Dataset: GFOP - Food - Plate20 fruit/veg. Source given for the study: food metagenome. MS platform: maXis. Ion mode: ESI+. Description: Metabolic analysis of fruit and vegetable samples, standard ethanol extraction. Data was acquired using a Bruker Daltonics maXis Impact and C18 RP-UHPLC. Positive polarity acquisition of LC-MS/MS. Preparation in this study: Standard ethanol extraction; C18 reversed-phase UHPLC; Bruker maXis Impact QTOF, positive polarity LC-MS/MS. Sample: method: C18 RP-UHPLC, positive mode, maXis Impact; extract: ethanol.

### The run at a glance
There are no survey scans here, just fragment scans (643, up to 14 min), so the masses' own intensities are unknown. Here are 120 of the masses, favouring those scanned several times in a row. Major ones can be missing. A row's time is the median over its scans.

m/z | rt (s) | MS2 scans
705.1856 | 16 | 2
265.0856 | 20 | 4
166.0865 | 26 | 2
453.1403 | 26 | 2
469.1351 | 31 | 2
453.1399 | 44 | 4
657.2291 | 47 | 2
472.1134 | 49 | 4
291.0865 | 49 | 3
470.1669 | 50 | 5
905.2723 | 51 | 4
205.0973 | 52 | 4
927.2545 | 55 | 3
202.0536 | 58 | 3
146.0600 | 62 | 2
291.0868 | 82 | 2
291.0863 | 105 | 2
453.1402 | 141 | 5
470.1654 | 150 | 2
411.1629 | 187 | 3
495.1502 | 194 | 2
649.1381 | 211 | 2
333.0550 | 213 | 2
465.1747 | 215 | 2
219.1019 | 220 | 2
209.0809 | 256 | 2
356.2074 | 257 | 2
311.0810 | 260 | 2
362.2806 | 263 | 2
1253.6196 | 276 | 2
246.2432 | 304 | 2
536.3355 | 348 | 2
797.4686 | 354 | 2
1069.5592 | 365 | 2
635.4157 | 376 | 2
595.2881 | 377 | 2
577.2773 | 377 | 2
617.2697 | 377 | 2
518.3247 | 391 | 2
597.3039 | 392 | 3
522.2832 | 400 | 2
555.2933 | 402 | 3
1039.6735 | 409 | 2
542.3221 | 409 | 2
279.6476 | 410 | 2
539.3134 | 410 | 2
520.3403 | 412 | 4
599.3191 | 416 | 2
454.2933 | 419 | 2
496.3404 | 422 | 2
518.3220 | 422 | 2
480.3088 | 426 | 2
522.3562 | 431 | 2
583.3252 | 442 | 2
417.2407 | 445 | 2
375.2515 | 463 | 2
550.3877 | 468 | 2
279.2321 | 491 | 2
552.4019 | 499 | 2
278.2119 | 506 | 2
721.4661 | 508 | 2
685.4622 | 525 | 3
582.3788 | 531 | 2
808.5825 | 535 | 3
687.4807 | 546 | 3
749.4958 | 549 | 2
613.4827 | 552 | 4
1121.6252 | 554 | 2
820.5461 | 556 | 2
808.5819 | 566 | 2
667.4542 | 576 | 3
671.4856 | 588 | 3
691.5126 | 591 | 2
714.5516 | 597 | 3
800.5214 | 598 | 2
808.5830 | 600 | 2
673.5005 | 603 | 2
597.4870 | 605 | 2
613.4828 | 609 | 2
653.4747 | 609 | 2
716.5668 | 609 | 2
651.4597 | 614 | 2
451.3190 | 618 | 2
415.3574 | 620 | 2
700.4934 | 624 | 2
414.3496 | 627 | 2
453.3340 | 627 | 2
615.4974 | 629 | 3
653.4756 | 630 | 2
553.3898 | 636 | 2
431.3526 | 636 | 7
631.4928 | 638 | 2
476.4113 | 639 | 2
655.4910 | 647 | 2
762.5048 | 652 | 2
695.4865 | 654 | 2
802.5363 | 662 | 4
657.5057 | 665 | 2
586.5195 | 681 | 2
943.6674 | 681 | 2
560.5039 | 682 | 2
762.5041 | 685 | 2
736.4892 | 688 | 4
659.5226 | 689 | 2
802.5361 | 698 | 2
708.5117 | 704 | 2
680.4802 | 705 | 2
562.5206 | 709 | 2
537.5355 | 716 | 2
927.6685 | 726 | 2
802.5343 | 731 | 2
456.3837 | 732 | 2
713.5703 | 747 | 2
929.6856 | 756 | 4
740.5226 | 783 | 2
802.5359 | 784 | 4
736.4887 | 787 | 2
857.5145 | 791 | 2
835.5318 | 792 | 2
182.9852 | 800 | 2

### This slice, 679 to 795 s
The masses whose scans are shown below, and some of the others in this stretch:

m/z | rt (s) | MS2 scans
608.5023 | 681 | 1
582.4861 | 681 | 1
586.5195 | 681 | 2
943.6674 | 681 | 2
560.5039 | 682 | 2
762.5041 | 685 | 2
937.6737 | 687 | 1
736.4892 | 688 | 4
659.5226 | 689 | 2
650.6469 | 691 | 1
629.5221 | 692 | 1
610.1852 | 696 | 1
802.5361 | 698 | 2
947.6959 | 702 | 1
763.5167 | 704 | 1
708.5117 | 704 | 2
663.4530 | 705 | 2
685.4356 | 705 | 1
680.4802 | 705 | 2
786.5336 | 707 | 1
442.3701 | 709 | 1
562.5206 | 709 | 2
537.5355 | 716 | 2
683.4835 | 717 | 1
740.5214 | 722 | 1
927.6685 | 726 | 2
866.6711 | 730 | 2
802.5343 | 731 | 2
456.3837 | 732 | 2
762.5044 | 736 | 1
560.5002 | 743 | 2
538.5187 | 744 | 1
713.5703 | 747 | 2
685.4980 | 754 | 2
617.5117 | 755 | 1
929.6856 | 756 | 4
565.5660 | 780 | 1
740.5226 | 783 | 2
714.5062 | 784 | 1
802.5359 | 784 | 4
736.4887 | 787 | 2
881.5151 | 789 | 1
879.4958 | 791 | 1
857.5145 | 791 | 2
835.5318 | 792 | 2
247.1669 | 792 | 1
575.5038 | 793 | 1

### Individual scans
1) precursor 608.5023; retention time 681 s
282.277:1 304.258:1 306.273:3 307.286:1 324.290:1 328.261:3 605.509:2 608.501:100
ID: Composition C38H67NNaO3+; not identified further. This ion alone may not settle the call.

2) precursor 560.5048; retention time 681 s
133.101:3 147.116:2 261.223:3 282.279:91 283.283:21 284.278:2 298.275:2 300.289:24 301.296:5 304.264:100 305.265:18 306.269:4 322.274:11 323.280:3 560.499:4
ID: Likely formula C36H65NO3 ([M+H]+, ion C36H66NO3+).
Peak formulas, by exact mass: 560.499 = C36H66NO3+ precursor; 322.274 = C20H36NO2+; 304.264 = C20H34NO+; 300.289 = C18H38NO2+; 282.279 = C18H36NO+
Possible structures for C36H65NO3 [M+H]+ (probability): CCC=CCC=CCC=CCCCCCCCC(=O)NCCOC(=O)CCCCCCCCCCCCCCC (in silico): 14%; CCC=CCC=CCC=CCCCCCCCC(=O)OCCNC(=O)CCCCCCCCCCCCCCC (in silico): 7%; not listed: 79%

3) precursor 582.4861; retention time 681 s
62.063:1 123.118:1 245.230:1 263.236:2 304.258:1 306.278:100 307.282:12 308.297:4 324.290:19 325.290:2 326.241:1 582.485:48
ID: Elutes with scan 2, and together they fit one molecule, C36H65NO3, as [M+H]+ there and [M+Na]+ here. The ion is then C36H65NNaO3+.
Peak formulas, by exact mass: 582.485 = C36H65NNaO3+ precursor; 324.290 = C20H38NO2+; 306.278 = C20H36NO+

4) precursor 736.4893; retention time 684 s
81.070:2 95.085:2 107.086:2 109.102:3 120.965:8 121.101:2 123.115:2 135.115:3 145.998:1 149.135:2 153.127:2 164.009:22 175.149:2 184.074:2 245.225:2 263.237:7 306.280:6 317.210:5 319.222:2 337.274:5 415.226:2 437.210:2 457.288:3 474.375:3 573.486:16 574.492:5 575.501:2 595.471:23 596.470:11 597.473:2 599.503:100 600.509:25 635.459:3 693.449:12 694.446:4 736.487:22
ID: Likely formula C39H72NO8P ([M+Na]+, ion C39H72NNaO8P+). Class: Glycerophospholipids.
Peak formulas, by exact mass: 736.487 = C39H72NNaO8P+ precursor; 693.449 = C37H67NaO8P+ loss of C2H5N; 337.274 = C21H37O3+; 306.280 = C20H36NO+; 263.237 = C18H31O+; 164.009 = C2H8NNaO4P+

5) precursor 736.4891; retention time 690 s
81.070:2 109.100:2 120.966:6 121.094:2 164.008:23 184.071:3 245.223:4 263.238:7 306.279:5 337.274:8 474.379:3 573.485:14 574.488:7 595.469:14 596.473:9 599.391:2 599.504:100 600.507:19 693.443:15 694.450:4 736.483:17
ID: Likely formula C39H72NO8P ([M+Na]+, ion C39H72NNaO8P+). Class: Glycerophospholipids.
Peak formulas, by exact mass: 736.483 = C39H72NNaO8P+ precursor; 595.469 = C37H64NaO4+ loss of C2H8NO4P; 573.485 = C35H66NaO4+ loss of C4H6NO4P; 337.274 = C21H37O3+; 306.279 = C20H36NO+; 164.008 = C2H8NNaO4P+

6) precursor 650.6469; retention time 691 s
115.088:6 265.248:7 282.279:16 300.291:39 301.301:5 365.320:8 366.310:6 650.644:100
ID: Tentative composition C42H84NO3+.
Peak formulas, by exact mass: 650.644 = C42H84NO3+ precursor; 300.291 = C18H38NO2+; 282.279 = C18H36NO+

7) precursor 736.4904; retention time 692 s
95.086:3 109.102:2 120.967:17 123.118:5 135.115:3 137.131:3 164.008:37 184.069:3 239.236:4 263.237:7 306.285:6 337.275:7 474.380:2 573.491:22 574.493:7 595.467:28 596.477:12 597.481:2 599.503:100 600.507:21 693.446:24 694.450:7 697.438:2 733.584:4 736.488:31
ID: Likely formula C39H72NO8P ([M+Na]+, ion C39H72NNaO8P+). Class: Glycerophospholipids.
Peak formulas, by exact mass: 736.488 = C39H72NNaO8P+ precursor; 693.446 = C37H67NaO8P+ loss of C2H5N; 596.477 = C33H68NNaO4P+ loss of C6H4O4; 595.467 = C37H64NaO4+ loss of C2H8NO4P; 337.275 = C21H37O3+; 263.237 = C18H31O+; 164.008 = C2H8NNaO4P+

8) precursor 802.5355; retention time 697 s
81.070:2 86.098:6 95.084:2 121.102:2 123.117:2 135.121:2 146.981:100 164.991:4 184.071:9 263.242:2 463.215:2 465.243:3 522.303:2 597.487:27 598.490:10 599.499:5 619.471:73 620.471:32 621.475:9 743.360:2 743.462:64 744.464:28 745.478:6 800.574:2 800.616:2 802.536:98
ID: Lipid PC 36:5 (C44H78NO8P, [M+Na]+); chains and positions are not fixed.
Peak formulas, by exact mass: 802.536 = C44H78NNaO8P+ precursor; 745.478 = C41H71NaO8P+ loss of C3H7N; 743.462 = C41H69NaO8P+ loss of C3H9N; 599.499 = C37H68NaO4+; 146.981 = C2H5NaO4P+

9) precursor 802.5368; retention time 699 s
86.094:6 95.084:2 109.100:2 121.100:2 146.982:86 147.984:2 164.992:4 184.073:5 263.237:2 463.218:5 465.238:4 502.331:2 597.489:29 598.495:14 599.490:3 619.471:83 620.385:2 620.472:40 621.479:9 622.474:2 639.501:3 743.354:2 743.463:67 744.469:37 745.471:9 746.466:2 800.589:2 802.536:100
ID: Lipid PC 36:5 (C44H78NO8P, [M+Na]+); chains and positions are not fixed.
Peak formulas, by exact mass: 802.536 = C44H78NNaO8P+ precursor; 744.469 = C41H70NaO8P+•; 743.463 = C41H69NaO8P+ loss of C3H9N; 597.489 = C39H65O4+; 164.992 = C2H7NaO5P+; 146.982 = C2H5NaO4P+

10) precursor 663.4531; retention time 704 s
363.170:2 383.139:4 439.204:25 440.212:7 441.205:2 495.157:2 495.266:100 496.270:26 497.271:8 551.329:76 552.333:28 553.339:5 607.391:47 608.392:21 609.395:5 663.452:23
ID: Tris(2,4-di-tert-butylphenyl)phosphate, C42H63O4P, [M+H]+, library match (level 2). SMILES CC(C)(C)c1ccc(OP(=O)(Oc2ccc(C(C)(C)C)cc2C(C)(C)C)Oc2ccc(C(C)(C)C)cc2C(C)(C)C)c(C(C)(C)C)c1. Belongs to Organic acids and derivatives > Organic phosphoric acids and derivatives.
Peak formulas, by exact mass: 663.452 = C42H64O4P+ precursor; 607.391 = C38H56O4P+ loss of C4H8; 551.329 = C34H48O4P+ loss of C8H16; 495.266 = C30H40O4P+ loss of C12H24; 439.204 = C26H32O4P+

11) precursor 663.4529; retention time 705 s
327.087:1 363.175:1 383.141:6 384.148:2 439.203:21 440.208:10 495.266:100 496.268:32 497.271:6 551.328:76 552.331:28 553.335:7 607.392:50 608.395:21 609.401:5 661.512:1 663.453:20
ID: [M+H]+, C42H63O4P, CC(C)(C)c1ccc(OP(=O)(Oc2ccc(C(C)(C)C)cc2C(C)(C)C)Oc2ccc(C(C)(C)C)cc2C(C)(C)C)c(C(C)(C)C)c1, Tris(2,4-di-tert-butylphenyl)phosphate [level 2] Stereochemistry is not determined. Class: Organic phosphoric acids and derivatives.
Peak formulas, by exact mass: 663.453 = C42H64O4P+ precursor; 607.392 = C38H56O4P+ loss of C4H8; 551.328 = C34H48O4P+ loss of C8H16; 495.266 = C30H40O4P+ loss of C12H24; 439.203 = C26H32O4P+; 383.141 = C22H24O4P+

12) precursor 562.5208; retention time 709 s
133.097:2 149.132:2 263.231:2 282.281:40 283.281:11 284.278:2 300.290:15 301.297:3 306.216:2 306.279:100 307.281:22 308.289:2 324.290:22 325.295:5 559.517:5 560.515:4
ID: Tentative composition C36H68NO3+. This scan alone may not settle the call.
Peak formulas, by exact mass: 324.290 = C20H38NO2+; 306.279 = C20H36NO+; 300.290 = C18H38NO2+
Possible structures for C36H67NO3 [M+H]+ (probability): CCCCCC=CCC=CCCCCCCCC(=O)NCCOC(=O)CCCCCCCCCCCCCCC (in silico): 10%; not listed: 90%

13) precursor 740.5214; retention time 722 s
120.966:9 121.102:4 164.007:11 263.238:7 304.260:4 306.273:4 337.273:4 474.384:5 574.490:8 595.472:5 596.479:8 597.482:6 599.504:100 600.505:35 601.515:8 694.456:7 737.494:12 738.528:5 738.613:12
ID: phosphatidylethanolamine; PE 36:4; C41H74NO8P; [M+H]+.
Peak formulas, by exact mass: 599.504 = C39H67O4+ loss of C2H8NO4P; 596.479 = C35H67NO4P+ loss of C6H8O4; 337.273 = C21H37O3+; 121.102 = C9H13+

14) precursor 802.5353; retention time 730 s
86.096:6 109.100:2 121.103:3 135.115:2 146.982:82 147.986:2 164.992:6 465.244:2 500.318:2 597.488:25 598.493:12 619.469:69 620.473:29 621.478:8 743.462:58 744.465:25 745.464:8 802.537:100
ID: Lipid PC 36:5 (C44H78NO8P, [M+Na]+); chains and positions are not fixed.
Peak formulas, by exact mass: 802.537 = C44H78NNaO8P+ precursor; 743.462 = C41H69NaO8P+ loss of C3H9N; 597.488 = C39H65O4+; 164.992 = C2H7NaO5P+; 146.982 = C2H5NaO4P+; 86.096 = C5H12N+

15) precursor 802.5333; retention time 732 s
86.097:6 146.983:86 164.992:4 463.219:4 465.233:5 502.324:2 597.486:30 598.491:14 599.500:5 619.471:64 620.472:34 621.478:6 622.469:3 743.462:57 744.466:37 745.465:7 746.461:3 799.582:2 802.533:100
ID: Composition C44H78NNaO8P+; not identified further. Class: Glycerophospholipids.
Peak formulas, by exact mass: 802.533 = C44H78NNaO8P+ precursor; 743.462 = C41H69NaO8P+ loss of C3H9N; 599.500 = C37H68NaO4+; 164.992 = C2H7NaO5P+; 146.983 = C2H5NaO4P+; 86.097 = C5H12N+

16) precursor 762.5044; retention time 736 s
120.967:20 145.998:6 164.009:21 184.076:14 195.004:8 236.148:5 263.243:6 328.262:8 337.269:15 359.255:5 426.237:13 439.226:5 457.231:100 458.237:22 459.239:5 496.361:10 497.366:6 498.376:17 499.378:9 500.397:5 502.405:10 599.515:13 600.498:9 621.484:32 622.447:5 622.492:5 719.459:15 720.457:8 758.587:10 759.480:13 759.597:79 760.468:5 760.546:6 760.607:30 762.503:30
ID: Composition C41H74NNaO8P+; not identified further.

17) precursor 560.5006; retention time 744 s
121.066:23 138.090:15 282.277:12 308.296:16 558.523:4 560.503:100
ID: Composition C34H67NNaO3+; not identified further. This ion alone may not settle the call.

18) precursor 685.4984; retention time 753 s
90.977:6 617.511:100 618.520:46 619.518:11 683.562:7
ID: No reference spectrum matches. Candidate ion formulas, none certain: C35H70N2NaO9+ 0.15.

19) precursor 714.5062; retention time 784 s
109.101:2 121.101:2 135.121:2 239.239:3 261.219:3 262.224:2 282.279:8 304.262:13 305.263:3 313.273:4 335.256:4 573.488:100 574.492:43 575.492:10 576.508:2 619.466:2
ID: Lipid: PE 34:3 (C39H72NO8P, [M+H]+). Sum composition; the individual chains are not resolved.
Peak formulas, by exact mass: 573.488 = C37H65O4+ loss of C2H8NO4P; 282.279 = C18H36NO+

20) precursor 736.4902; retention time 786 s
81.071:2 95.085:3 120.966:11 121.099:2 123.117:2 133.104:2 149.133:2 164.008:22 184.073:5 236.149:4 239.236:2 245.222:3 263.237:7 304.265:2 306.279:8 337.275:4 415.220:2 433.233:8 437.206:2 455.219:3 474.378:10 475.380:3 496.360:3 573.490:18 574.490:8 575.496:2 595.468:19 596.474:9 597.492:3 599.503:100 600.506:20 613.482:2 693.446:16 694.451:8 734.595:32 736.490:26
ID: Comes out with scan 19, and the two masses fit one molecule, C39H72NO8P, as [M+H]+ there and [M+Na]+ here. The ion is then C39H72NNaO8P+.
Peak formulas, by exact mass: 736.490 = C39H72NNaO8P+ precursor; 693.446 = C37H67NaO8P+ loss of C2H5N; 595.468 = C37H64NaO4+ loss of C2H8NO4P; 573.490 = C37H65O4+ loss of C2H7NNaO4P; 306.279 = C20H36NO+; 263.237 = C18H31O+; 164.008 = C2H8NNaO4P+

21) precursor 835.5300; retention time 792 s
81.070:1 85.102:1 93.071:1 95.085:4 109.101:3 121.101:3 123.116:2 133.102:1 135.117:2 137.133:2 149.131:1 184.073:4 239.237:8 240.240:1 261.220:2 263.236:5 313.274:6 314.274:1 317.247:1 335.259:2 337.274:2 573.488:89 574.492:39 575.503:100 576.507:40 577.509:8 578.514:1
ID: Likely formula C43H79O13P ([M+H]+, ion C43H80O13P+). Class: Glycerophospholipids.
Peak formulas, by exact mass: 575.503 = C37H67O4+; 573.488 = C37H65O4+; 313.274 = C19H37O3+; 239.237 = C16H31O+

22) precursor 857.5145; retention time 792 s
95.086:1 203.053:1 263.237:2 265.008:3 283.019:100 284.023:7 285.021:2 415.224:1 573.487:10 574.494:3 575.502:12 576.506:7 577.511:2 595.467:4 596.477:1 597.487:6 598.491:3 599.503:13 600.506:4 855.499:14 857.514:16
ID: Appears at about the same time as scan 21, and together they fit one molecule, C43H79O13P, as [M+H]+ there and [M+Na]+ here. Lipid PI 34:2 (C43H79O13P, [M+Na]+); chains and positions are not fixed.
Peak formulas, by exact mass: 857.514 = C43H79NaO13P+ precursor; 283.019 = C6H13NaO9P+

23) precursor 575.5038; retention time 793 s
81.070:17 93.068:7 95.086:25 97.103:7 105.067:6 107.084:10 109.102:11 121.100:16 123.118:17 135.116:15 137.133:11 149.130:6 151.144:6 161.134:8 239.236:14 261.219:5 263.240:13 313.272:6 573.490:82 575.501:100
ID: Tentative composition C37H67O4+. This spectrum alone may not be enough to confirm it.

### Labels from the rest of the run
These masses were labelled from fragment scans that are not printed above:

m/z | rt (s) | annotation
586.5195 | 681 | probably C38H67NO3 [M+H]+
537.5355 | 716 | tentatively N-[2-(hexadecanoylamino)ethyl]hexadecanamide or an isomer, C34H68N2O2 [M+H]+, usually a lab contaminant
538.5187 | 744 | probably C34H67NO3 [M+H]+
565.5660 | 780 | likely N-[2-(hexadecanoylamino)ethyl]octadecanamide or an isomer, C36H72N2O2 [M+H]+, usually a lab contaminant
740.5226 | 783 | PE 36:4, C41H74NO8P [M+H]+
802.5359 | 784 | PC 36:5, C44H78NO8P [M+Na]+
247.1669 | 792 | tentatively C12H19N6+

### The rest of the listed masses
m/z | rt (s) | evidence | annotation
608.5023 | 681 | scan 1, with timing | probably [M+Na]+ of the molecule that gives 586.5195 (C38H67NO3)
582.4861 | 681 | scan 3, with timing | probably [M+Na]+ of the molecule that gives 560.5039 (C36H65NO3)
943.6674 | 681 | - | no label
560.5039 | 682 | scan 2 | probably C36H65NO3 [M+H]+
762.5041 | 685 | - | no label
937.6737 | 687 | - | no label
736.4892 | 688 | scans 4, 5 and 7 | probably C39H72NO8P [M+Na]+
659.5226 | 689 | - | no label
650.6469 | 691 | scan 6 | tentatively C42H84NO3+
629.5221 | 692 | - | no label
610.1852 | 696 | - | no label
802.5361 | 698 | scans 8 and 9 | PC 36:5, C44H78NO8P [M+Na]+
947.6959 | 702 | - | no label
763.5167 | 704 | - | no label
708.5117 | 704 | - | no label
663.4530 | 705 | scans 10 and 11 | putatively Tris(2,4-di-tert-butylphenyl)phosphate, C42H63O4P [M+H]+, usually a lab contaminant
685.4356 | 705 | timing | probably [M+Na]+ of the molecule that gives 663.4530 (putatively Tris(2,4-di-tert-butylphenyl)phosphate), usually a lab contaminant
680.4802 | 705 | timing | probably [M+NH4]+ of the molecule that gives 663.4530 (putatively Tris(2,4-di-tert-butylphenyl)phosphate), usually a lab contaminant
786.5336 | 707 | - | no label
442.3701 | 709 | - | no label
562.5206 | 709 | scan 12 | tentatively C36H68NO3+
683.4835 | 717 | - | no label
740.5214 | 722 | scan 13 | PE 36:4, C41H74NO8P [M+H]+
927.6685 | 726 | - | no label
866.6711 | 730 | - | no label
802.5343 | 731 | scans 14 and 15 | PC 36:5, C44H78NO8P [M+Na]+
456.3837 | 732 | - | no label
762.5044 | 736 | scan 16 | probably C41H74NNaO8P+
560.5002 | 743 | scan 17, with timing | probably [M+Na]+ of the molecule that gives 538.5187 (C34H67NO3)
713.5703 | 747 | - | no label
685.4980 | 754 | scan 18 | no label
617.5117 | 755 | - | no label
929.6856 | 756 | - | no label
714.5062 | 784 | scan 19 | PE 34:3, C39H72NO8P [M+H]+
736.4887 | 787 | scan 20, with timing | probably [M+Na]+ of the molecule that gives 714.5062 (PE 34:3)
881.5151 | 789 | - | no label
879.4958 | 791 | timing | probably [M+2Na-H]+ of the molecule that gives 857.5145 (PI 34:2)
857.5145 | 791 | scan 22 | PI 34:2, C43H79O13P [M+Na]+
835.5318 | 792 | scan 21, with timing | probably [M+H]+ of the molecule that gives 857.5145 (PI 34:2)
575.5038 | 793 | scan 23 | tentatively C37H67O4+

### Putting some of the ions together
- At 681 s, 2 masses probably come from one molecule, C38H67NO3: 586.5195 [M+H]+ and 608.5023 [M+Na]+.
- At 682 s, 2 masses probably come from one molecule, C36H65NO3: 560.5039 [M+H]+ and 582.4861 [M+Na]+.
- At 705 s, 3 masses probably come from one molecule, putatively Tris(2,4-di-tert-butylphenyl)phosphate (C42H63O4P), usually a lab contaminant: 663.4530 [M+H]+, 685.4356 [M+Na]+ and 680.4802 [M+NH4]+.
- At 744 s, 2 masses probably come from one molecule, C34H67NO3: 538.5187 [M+H]+ and 560.5002 [M+Na]+.
- At 784 s, 2 masses probably come from one molecule, PE 34:3 (C39H72NO8P): 714.5062 [M+H]+ and 736.4887 [M+Na]+.
- At 791 s, 3 masses probably come from one molecule, PI 34:2 (C43H79O13P): 857.5145 [M+Na]+, 835.5318 [M+H]+ and 879.4958 [M+2Na-H]+.